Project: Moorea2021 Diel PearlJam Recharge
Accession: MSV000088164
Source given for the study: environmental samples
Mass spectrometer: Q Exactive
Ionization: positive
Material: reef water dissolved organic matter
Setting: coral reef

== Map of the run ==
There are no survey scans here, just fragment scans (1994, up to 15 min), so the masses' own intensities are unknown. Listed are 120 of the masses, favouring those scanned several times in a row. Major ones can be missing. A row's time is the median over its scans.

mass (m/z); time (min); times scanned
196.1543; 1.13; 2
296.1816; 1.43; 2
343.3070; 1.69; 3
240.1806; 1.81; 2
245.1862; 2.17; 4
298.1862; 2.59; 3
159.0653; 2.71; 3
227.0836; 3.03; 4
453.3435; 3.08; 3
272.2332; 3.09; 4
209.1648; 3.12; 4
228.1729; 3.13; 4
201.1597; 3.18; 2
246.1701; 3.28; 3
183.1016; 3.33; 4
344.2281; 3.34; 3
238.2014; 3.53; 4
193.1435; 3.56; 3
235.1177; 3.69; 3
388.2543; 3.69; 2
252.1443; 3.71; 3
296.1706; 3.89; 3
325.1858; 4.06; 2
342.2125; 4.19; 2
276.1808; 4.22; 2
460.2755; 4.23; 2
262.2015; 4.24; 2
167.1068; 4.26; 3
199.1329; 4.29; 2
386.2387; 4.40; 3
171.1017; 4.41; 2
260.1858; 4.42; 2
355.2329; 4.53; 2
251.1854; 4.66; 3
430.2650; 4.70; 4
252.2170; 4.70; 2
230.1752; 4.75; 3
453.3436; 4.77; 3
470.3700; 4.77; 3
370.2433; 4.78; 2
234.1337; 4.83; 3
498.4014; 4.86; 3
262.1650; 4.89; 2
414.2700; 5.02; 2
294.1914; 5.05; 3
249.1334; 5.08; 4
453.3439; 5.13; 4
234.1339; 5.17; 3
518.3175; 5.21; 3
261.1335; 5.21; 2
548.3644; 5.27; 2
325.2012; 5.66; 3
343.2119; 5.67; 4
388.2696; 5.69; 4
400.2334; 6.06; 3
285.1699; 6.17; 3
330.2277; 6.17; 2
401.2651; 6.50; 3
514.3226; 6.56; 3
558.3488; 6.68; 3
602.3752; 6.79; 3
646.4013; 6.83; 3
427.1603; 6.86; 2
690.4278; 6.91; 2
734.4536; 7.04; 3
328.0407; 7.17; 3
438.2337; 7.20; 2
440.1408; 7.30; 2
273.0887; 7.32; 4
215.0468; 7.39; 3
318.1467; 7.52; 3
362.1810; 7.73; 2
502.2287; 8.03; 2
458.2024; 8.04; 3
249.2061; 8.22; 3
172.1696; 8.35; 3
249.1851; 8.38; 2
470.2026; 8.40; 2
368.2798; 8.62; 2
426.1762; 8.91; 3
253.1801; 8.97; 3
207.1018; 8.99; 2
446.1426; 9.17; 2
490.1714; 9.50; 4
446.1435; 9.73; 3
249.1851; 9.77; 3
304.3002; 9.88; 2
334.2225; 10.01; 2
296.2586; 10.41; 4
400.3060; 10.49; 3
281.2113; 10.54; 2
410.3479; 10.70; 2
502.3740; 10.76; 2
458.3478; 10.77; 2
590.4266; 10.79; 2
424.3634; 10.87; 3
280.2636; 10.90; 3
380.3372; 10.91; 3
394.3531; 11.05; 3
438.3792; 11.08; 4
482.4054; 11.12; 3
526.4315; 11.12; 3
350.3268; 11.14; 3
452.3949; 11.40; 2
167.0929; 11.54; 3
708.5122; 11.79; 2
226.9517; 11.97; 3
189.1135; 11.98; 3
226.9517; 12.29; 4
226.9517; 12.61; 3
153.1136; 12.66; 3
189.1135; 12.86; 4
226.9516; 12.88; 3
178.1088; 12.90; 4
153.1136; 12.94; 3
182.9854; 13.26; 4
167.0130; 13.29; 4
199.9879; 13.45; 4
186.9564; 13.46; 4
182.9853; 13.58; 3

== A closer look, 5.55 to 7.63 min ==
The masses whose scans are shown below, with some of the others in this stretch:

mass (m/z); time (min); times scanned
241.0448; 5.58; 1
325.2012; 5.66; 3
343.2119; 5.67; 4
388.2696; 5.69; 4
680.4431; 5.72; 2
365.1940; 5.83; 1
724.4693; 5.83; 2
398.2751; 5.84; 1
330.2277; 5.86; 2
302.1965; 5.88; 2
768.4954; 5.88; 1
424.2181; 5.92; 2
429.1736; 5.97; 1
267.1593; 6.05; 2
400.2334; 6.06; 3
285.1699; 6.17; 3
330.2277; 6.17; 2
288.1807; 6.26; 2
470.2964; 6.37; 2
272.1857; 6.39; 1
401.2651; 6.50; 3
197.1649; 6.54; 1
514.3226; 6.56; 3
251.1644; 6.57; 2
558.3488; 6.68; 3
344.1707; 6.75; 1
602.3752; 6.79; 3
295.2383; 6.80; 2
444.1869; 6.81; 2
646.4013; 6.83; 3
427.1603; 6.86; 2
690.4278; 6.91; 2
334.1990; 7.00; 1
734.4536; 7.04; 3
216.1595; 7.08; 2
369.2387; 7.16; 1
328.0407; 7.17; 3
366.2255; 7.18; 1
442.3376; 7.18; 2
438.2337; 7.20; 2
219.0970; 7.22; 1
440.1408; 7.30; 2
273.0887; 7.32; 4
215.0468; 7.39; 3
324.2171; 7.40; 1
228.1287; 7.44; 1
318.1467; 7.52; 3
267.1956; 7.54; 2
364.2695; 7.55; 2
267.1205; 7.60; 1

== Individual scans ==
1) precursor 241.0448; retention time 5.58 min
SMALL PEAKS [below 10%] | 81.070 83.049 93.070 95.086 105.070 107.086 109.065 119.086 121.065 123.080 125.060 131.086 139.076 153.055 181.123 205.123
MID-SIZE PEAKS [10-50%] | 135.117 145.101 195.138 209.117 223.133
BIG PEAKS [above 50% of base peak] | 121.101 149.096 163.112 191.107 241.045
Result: Low-mass fragments fit 83.049 C5H7O+.

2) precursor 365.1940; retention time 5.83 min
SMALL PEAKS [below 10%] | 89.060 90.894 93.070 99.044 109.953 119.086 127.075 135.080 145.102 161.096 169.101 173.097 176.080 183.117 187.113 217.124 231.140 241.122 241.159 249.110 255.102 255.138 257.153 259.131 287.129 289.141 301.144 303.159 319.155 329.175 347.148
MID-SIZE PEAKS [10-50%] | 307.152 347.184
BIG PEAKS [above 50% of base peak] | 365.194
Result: Likely formula C18H30O6 ([M+Na]+, ion C18H30NaO6+).
Assigned peaks: 89.060 = C4H9O2+; 93.070 = C7H9+; 99.044 = C5H7O2+; 119.086 = C9H11+; 127.075 = C7H11O2+; 135.080 = C9H11O+; 145.102 = C11H13+; 161.096 = C11H13O+; 169.101 = C13H13+; 173.097 = C12H13O+; 183.117 = C14H15+; 241.122 = C16H17O2+; 241.159 = C17H21O+; 249.110 = C12H18NaO4+; 255.138 = C17H19O2+; 257.153 = C17H21O2+; 259.131 = C14H20NaO3+; 289.141 = C15H22NaO4+ (C3H8O2 lost); 307.152 = C15H24NaO5+ (C3H6O lost); 347.184 = C18H28NaO5+ (H2O lost); 365.194 = precursor

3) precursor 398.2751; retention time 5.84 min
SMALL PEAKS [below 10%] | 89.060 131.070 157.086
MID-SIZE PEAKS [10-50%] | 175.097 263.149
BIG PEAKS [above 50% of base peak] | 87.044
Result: Likely formula C18H36O8 ([M+NH4]+, ion C18H40NO8+).
Assigned peaks: 87.044 = C4H7O2+; 89.060 = C4H9O2+; 131.070 = C6H11O3+; 157.086 = C8H13O3+; 175.097 = C8H15O4+

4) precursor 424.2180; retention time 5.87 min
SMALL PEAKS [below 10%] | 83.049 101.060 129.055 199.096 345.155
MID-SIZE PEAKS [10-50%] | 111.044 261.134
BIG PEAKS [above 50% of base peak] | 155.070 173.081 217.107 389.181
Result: Likely formula C18H30O10 ([M+NH4]+, ion C18H34NO10+). Likely class: Carboxylic acids and derivatives.
Assigned peaks: 83.049 = C5H7O+; 101.060 = C5H9O2+; 111.044 = C6H7O2+; 129.055 = C6H9O3+; 155.070 = C8H11O3+; 173.081 = C8H13O4+; 199.096 = C10H15O4+; 217.107 = C10H17O5+; 261.134 = C12H21O6+; 345.155 = C16H25O8+; 389.181 = C18H29O9+ (H2O + NH3 lost)
Possible structures for C18H30O10 [M+NH4]+ (probability): 30% O=C(O)CCCCC(=O)OCCOCCOCCOC(=O)CCCCC(=O)O; 5% O=C(CCCCC(=O)OCCOC(=O)CCCCC(=O)OCCO)OCCO; 3% O=C(O)CCCCC(=O)OCCOCCOC(=O)CCCCC(=O)OCCO (in silico); 62% not listed

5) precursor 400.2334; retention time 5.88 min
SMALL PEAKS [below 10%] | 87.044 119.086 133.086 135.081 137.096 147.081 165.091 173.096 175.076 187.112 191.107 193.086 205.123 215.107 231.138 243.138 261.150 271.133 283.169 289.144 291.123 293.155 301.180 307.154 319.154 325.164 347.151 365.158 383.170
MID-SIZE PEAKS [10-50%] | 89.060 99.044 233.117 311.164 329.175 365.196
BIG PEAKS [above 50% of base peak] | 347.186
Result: Likely formula C20H30O7 ([M+NH4]+, ion C20H34NO7+).
Assigned peaks: 87.044 = C4H7O2+; 89.060 = C4H9O2+; 99.044 = C5H7O2+; 119.086 = C9H11+; 133.086 = C6H13O3+; 135.081 = C9H11O+; 137.096 = C9H13O+; 165.091 = C10H13O2+; 175.076 = C11H11O2+; 187.112 = C13H15O+; 191.107 = C12H15O2+; 193.086 = C11H13O3+; 205.123 = C13H17O2+; 215.107 = C14H15O2+; 271.133 = C17H19O3+; 283.169 = C19H23O2+; 289.144 = C17H21O4+; 301.180 = C19H25O3+; 307.154 = C17H23O5+; 311.164 = C20H23O3+; 319.154 = C18H23O5+; 325.164 = C17H25O6+ (C3H9NO lost); 329.175 = C20H25O4+; 347.186 = C20H27O5+ (2 H2O + NH3 lost); 365.196 = C20H29O6+ (H2O + NH3 lost)

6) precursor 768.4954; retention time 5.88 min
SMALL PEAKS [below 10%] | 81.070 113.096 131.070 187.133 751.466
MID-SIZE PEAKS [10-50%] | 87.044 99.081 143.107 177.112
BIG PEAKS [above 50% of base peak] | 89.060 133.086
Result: Likely formula C34H70O17 ([M+NH4]+, ion C34H74NO17+). Likely class: Organooxygen compounds.
Assigned peaks: 81.070 = C6H9+; 87.044 = C4H7O2+; 89.060 = C4H9O2+; 99.081 = C6H11O+; 131.070 = C6H11O3+; 133.086 = C6H13O3+; 143.107 = C8H15O2+; 177.112 = C8H17O4+; 187.133 = C10H19O3+
Possible structures for C34H70O17 [M+NH4]+ (probability): 7% CCC(CO)(COCCOCCOCCOCCOCCOCCOCCO)COCCOCCOCCOCCOCCOCCOCCO (in silico); 4% CCC(COCCOCCOCCOCCO)(COCCOCCOCCOCCOCCO)COCCOCCOCCOCCOCCO (in silico); 89% not listed

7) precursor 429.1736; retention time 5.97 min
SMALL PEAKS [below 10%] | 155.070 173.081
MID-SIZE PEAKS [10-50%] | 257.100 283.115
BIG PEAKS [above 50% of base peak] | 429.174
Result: Elutes with scan 4, and the two masses fit one molecule, C18H30O10, as [M+NH4]+ there and [M+Na]+ here. [M+Na]+ of C18H30O10; a weak lead is O=C(O)CCCCC(=O)OCCOCCOCCOC(=O)CCCCC(=O)O or something close to it. Likely class: Carboxylic acids and derivatives.
Assigned peaks: 155.070 = C8H11O3+; 173.081 = C8H13O4+; 257.100 = C10H18NaO6+; 283.115 = C12H20NaO6+; 429.174 = precursor
Possible structures for C18H30O10 [M+Na]+ (probability): 38% O=C(O)CCCCC(=O)OCCOCCOCCOC(=O)CCCCC(=O)O; 62% not listed

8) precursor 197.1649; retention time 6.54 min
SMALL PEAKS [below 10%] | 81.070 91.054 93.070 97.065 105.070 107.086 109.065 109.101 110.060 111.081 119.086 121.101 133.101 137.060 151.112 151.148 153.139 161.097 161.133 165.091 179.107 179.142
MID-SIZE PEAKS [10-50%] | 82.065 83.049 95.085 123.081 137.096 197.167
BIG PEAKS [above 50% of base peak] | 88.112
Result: Likely formula C11H20N2O ([M+H]+, ion C11H21N2O+).
Assigned peaks: 81.070 = C6H9+; 82.065 = C5H8N+; 83.049 = C5H7O+; 88.112 = C5H14N+; 91.054 = C7H7+; 93.070 = C7H9+; 95.085 = C7H11+; 97.065 = C6H9O+; 105.070 = C8H9+; 107.086 = C8H11+ (C3H10N2O lost); 109.065 = C7H9O+ (C4H12N2 lost); 109.101 = C8H13+ (C3H8N2O lost); 110.060 = C6H8NO+ (C5H13N lost); 119.086 = C9H11+; 121.101 = C9H13+ (C2H8N2O lost); 123.081 = C8H11O+ (C3H10N2 lost); 133.101 = C10H13+; 137.096 = C9H13O+ (C2H8N2 lost); 151.112 = C10H15O+ (CH6N2 lost); 197.167 = precursor

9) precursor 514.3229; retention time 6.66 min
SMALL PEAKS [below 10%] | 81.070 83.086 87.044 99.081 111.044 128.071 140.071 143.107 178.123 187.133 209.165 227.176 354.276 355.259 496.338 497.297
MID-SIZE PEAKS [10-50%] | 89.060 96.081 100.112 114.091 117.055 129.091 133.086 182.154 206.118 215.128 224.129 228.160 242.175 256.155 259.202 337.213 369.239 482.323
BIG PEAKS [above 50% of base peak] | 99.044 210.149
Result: Tentative composition C23H48NO11+. A better scan would help confirm this.
Assigned peaks: 81.070 = C6H9+; 87.044 = C4H7O2+; 89.060 = C4H9O2+; 99.044 = C5H7O2+; 99.081 = C6H11O+; 111.044 = C6H7O2+; 117.055 = C5H9O3+; 129.091 = C7H13O2+; 133.086 = C6H13O3+; 143.107 = C8H15O2+; 178.123 = C11H16NO+; 182.154 = C11H20NO+; 206.118 = C12H16NO2+; 210.149 = C12H20NO2+; 215.128 = C11H19O4+; 224.129 = C12H18NO3+; 228.160 = C12H22NO3+; 242.175 = C13H24NO3+; 256.155 = C13H22NO4+; 497.297 = C23H45O11+ (NH3 lost)

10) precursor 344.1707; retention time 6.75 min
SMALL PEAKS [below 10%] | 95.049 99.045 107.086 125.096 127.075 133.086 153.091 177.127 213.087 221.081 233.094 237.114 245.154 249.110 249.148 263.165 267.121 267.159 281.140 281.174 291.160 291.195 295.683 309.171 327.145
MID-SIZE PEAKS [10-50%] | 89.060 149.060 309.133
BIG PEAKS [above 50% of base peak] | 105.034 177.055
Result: [M+NH4]+ of C16H22O7; best candidate, uncertain: O=C(OCCOCCOCCOCCO)C(=O)c1ccccc1.
Assigned peaks: 89.060 = C4H9O2+; 99.045 = C5H7O2+; 105.034 = C7H5O+; 127.075 = C7H11O2+; 133.086 = C6H13O3+; 149.060 = C9H9O2+; 153.091 = C9H13O2+; 177.055 = C10H9O3+; 309.133 = C16H21O6+ (H2O + NH3 lost); 327.145 = C16H23O7+ (NH3 lost)
Possible structures for C16H22O7 [M+NH4]+ (probability): 54% O=C(OCCOCCOCCOCCO)C(=O)c1ccccc1; 46% not listed

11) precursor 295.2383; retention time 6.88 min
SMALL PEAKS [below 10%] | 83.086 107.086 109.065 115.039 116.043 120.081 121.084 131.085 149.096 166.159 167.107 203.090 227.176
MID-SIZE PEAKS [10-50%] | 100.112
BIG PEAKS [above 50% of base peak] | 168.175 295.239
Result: The ion is C17H31N2O2+.
Assigned peaks: 100.112 = C6H14N+; 107.086 = C8H11+; 109.065 = C7H9O+; 167.107 = C10H15O2+; 168.175 = C11H22N+; 227.176 = C12H23N2O2+ (C5H8 lost); 295.239 = precursor

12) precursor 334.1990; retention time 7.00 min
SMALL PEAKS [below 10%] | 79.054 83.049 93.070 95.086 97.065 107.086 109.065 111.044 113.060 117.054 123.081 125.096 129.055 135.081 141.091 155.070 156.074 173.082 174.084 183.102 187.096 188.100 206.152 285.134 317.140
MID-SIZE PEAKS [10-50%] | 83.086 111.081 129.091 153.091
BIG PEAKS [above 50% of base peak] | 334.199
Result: The ion is C17H29NNaO4+. This ion alone may not settle the call.
Assigned peaks: 83.086 = C6H11+; 93.070 = C7H9+; 97.065 = C6H9O+; 107.086 = C8H11+; 109.065 = C7H9O+; 111.044 = C6H7O2+; 111.081 = C7H11O+; 113.060 = C6H9O2+; 117.054 = C5H9O3+; 125.096 = C8H13O+; 129.055 = C6H9O3+; 129.091 = C7H13O2+; 135.081 = C9H11O+; 153.091 = C9H13O2+; 155.070 = C8H11O3+; 173.082 = C8H13O4+; 183.102 = C10H15O3+; 187.096 = C9H15O4+; 206.152 = C11H21NNaO+; 334.199 = precursor

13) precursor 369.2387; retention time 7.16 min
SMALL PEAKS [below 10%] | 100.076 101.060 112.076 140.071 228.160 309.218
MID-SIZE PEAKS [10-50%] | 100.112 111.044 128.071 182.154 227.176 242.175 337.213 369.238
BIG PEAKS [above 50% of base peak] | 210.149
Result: The ion is C19H33N2O5+.
Assigned peaks: 100.076 = C5H10NO+; 100.112 = C6H14N+; 101.060 = C5H9O2+; 111.044 = C6H7O2+; 112.076 = C6H10NO+; 128.071 = C6H10NO2+; 140.071 = C7H10NO2+; 182.154 = C11H20NO+; 210.149 = C12H20NO2+; 227.176 = C12H23N2O2+; 228.160 = C12H22NO3+; 242.175 = C13H24NO3+; 309.218 = C17H29N2O3+ (C2H4O2 lost); 337.213 = C18H29N2O4+ (CH4O lost); 369.238 = precursor

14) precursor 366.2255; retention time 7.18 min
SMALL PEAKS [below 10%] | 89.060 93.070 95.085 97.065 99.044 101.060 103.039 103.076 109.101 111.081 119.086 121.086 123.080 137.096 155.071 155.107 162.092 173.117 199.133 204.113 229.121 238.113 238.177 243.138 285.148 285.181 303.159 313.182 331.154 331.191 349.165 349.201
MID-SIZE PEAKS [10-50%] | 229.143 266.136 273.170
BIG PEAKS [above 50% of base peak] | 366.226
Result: The ion is C18H33NNaO5+. This ion alone may not settle the call.
Assigned peaks: 93.070 = C7H9+; 95.085 = C7H11+; 97.065 = C6H9O+; 99.044 = C5H7O2+; 101.060 = C5H9O2+; 103.039 = C4H7O3+; 103.076 = C5H11O2+; 109.101 = C8H13+; 111.081 = C7H11O+; 119.086 = C9H11+; 121.086 = C5H13O3+; 123.080 = C8H11O+; 137.096 = C9H13O+; 155.071 = C8H11O3+; 155.107 = C9H15O2+; 162.092 = C10H12NO+; 173.117 = C9H17O3+; 199.133 = C11H19O3+; 229.143 = C12H21O4+; 238.177 = C12H25NNaO2+; 243.138 = C16H19O2+; 266.136 = C12H21NNaO4+; 273.170 = C14H25O5+ (C4H8NNa lost); 366.226 = precursor

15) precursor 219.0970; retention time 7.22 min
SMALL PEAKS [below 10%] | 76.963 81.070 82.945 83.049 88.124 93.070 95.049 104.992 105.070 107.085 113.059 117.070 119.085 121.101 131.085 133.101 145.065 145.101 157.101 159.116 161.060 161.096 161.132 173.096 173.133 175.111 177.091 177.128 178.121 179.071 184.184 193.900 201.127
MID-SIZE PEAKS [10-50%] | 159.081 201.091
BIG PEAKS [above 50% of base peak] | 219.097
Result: Low-mass fragments fit 145.101 C11H13+, 133.101 C10H13+, 131.085 C10H11+, 117.070 C9H9+, 113.059 C6H9O2+, 105.070 C8H9+, 93.070 C7H9+, 83.049 C5H7O+, 81.070 C6H9+.

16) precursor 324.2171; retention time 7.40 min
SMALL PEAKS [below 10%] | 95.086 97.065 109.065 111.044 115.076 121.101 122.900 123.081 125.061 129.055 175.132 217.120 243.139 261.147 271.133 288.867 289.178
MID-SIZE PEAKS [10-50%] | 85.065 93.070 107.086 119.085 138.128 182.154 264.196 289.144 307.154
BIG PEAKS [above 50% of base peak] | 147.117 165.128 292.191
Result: The ion is C18H30NO4+.
Assigned peaks: 85.065 = C5H9O+; 93.070 = C7H9+; 95.086 = C7H11+; 97.065 = C6H9O+; 107.086 = C8H11+; 109.065 = C7H9O+; 111.044 = C6H7O2+; 115.076 = C6H11O2+; 119.085 = C9H11+; 121.101 = C9H13+; 123.081 = C8H11O+; 125.061 = C7H9O2+; 129.055 = C6H9O3+; 138.128 = C9H16N+; 147.117 = C11H15+; 165.128 = C11H17O+; 182.154 = C11H20NO+; 243.139 = C16H19O2+; 264.196 = C16H26NO2+ (C2H4O2 lost); 292.191 = C17H26NO3+ (CH4O lost)

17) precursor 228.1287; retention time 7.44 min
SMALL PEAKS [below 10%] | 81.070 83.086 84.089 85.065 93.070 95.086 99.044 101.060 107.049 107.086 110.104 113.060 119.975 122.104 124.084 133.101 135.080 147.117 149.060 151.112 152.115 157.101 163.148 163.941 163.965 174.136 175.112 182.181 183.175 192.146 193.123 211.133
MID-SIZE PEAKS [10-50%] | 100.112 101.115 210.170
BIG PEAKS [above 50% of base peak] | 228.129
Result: Unknown.

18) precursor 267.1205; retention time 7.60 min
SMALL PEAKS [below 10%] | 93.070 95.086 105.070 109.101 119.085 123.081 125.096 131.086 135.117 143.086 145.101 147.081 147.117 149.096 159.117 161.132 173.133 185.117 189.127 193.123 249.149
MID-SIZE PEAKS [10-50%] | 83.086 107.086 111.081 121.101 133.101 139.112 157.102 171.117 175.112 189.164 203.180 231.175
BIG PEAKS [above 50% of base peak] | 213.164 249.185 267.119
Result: Likely formula C12H20O5 ([M+Na]+, ion C12H20NaO5+). Some main peaks are unassigned, so the spectrum may be mixed.

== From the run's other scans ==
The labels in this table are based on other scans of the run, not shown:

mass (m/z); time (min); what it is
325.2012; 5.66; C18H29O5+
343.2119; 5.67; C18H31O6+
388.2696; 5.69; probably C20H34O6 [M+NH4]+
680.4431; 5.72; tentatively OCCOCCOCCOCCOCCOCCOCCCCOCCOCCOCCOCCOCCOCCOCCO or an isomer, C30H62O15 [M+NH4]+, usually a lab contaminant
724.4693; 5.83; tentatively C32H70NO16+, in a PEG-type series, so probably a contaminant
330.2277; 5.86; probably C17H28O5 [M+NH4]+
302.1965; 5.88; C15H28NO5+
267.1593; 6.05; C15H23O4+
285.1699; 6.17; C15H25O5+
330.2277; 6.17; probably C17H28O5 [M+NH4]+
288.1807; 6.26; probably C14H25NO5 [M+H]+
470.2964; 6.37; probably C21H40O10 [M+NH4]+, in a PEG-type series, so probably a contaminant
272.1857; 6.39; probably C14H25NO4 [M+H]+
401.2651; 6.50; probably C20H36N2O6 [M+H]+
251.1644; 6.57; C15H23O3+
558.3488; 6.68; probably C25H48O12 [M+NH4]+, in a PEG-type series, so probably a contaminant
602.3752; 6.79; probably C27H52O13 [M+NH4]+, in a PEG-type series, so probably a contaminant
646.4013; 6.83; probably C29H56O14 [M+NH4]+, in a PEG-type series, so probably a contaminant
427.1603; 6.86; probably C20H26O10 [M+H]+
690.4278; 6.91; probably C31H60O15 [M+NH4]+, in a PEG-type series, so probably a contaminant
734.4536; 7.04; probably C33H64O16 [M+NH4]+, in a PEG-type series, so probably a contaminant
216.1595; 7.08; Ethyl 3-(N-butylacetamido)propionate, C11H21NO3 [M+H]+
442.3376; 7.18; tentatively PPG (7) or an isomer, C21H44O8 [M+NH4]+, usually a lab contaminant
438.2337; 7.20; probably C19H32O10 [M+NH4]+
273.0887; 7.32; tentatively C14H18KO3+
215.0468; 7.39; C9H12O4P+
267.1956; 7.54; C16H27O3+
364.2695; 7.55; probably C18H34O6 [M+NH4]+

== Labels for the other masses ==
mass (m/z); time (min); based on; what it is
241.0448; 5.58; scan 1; unknown
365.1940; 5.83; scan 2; probably C18H30O6 [M+Na]+
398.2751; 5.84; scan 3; probably C18H36O8 [M+NH4]+
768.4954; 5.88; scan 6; probably C34H70O17 [M+NH4]+, in a PEG-type series, so probably a contaminant
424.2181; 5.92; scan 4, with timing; probably [M+NH4]+ of the molecule that gives 429.1736 (tentatively O=C(O)CCCCC(=O)OCCOCCOCCOC(=O)CCCCC(=O)O or an isomer), usually a lab contaminant
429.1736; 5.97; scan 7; tentatively O=C(O)CCCCC(=O)OCCOCCOCCOC(=O)CCCCC(=O)O or an isomer, C18H30O10 [M+Na]+, usually a lab contaminant
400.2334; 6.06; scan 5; probably C20H30O7 [M+NH4]+
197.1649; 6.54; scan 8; probably C11H20N2O [M+H]+
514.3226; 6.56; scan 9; tentatively C23H48NO11+, in a PEG-type series, so probably a contaminant
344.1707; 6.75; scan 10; tentatively O=C(OCCOCCOCCOCCO)C(=O)c1ccccc1, C16H22O7 [M+NH4]+, usually a lab contaminant
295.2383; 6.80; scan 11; C17H31N2O2+
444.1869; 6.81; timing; probably [M+NH4]+ of the molecule that gives 427.1603 (C20H26O10)
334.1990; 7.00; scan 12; probably C17H29NNaO4+
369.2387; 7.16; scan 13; C19H33N2O5+
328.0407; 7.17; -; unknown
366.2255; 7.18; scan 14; probably C18H33NNaO5+
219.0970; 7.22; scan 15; unknown
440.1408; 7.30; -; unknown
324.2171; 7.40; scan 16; C18H30NO4+
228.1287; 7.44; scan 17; unknown
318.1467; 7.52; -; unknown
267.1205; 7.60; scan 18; probably C12H20O5 [M+Na]+ (the spectrum may be mixed)

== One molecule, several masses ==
- At 5.97 min, 2 masses probably come from one molecule, tentatively O=C(O)CCCCC(=O)OCCOCCOCCOC(=O)CCCCC(=O)O or an isomer (C18H30O10), usually a lab contaminant: 429.1736 [M+Na]+ and 424.2181 [M+NH4]+.
- At 6.86 min, 2 masses probably come from one molecule, C20H26O10: 427.1603 [M+H]+ and 444.1869 [M+NH4]+.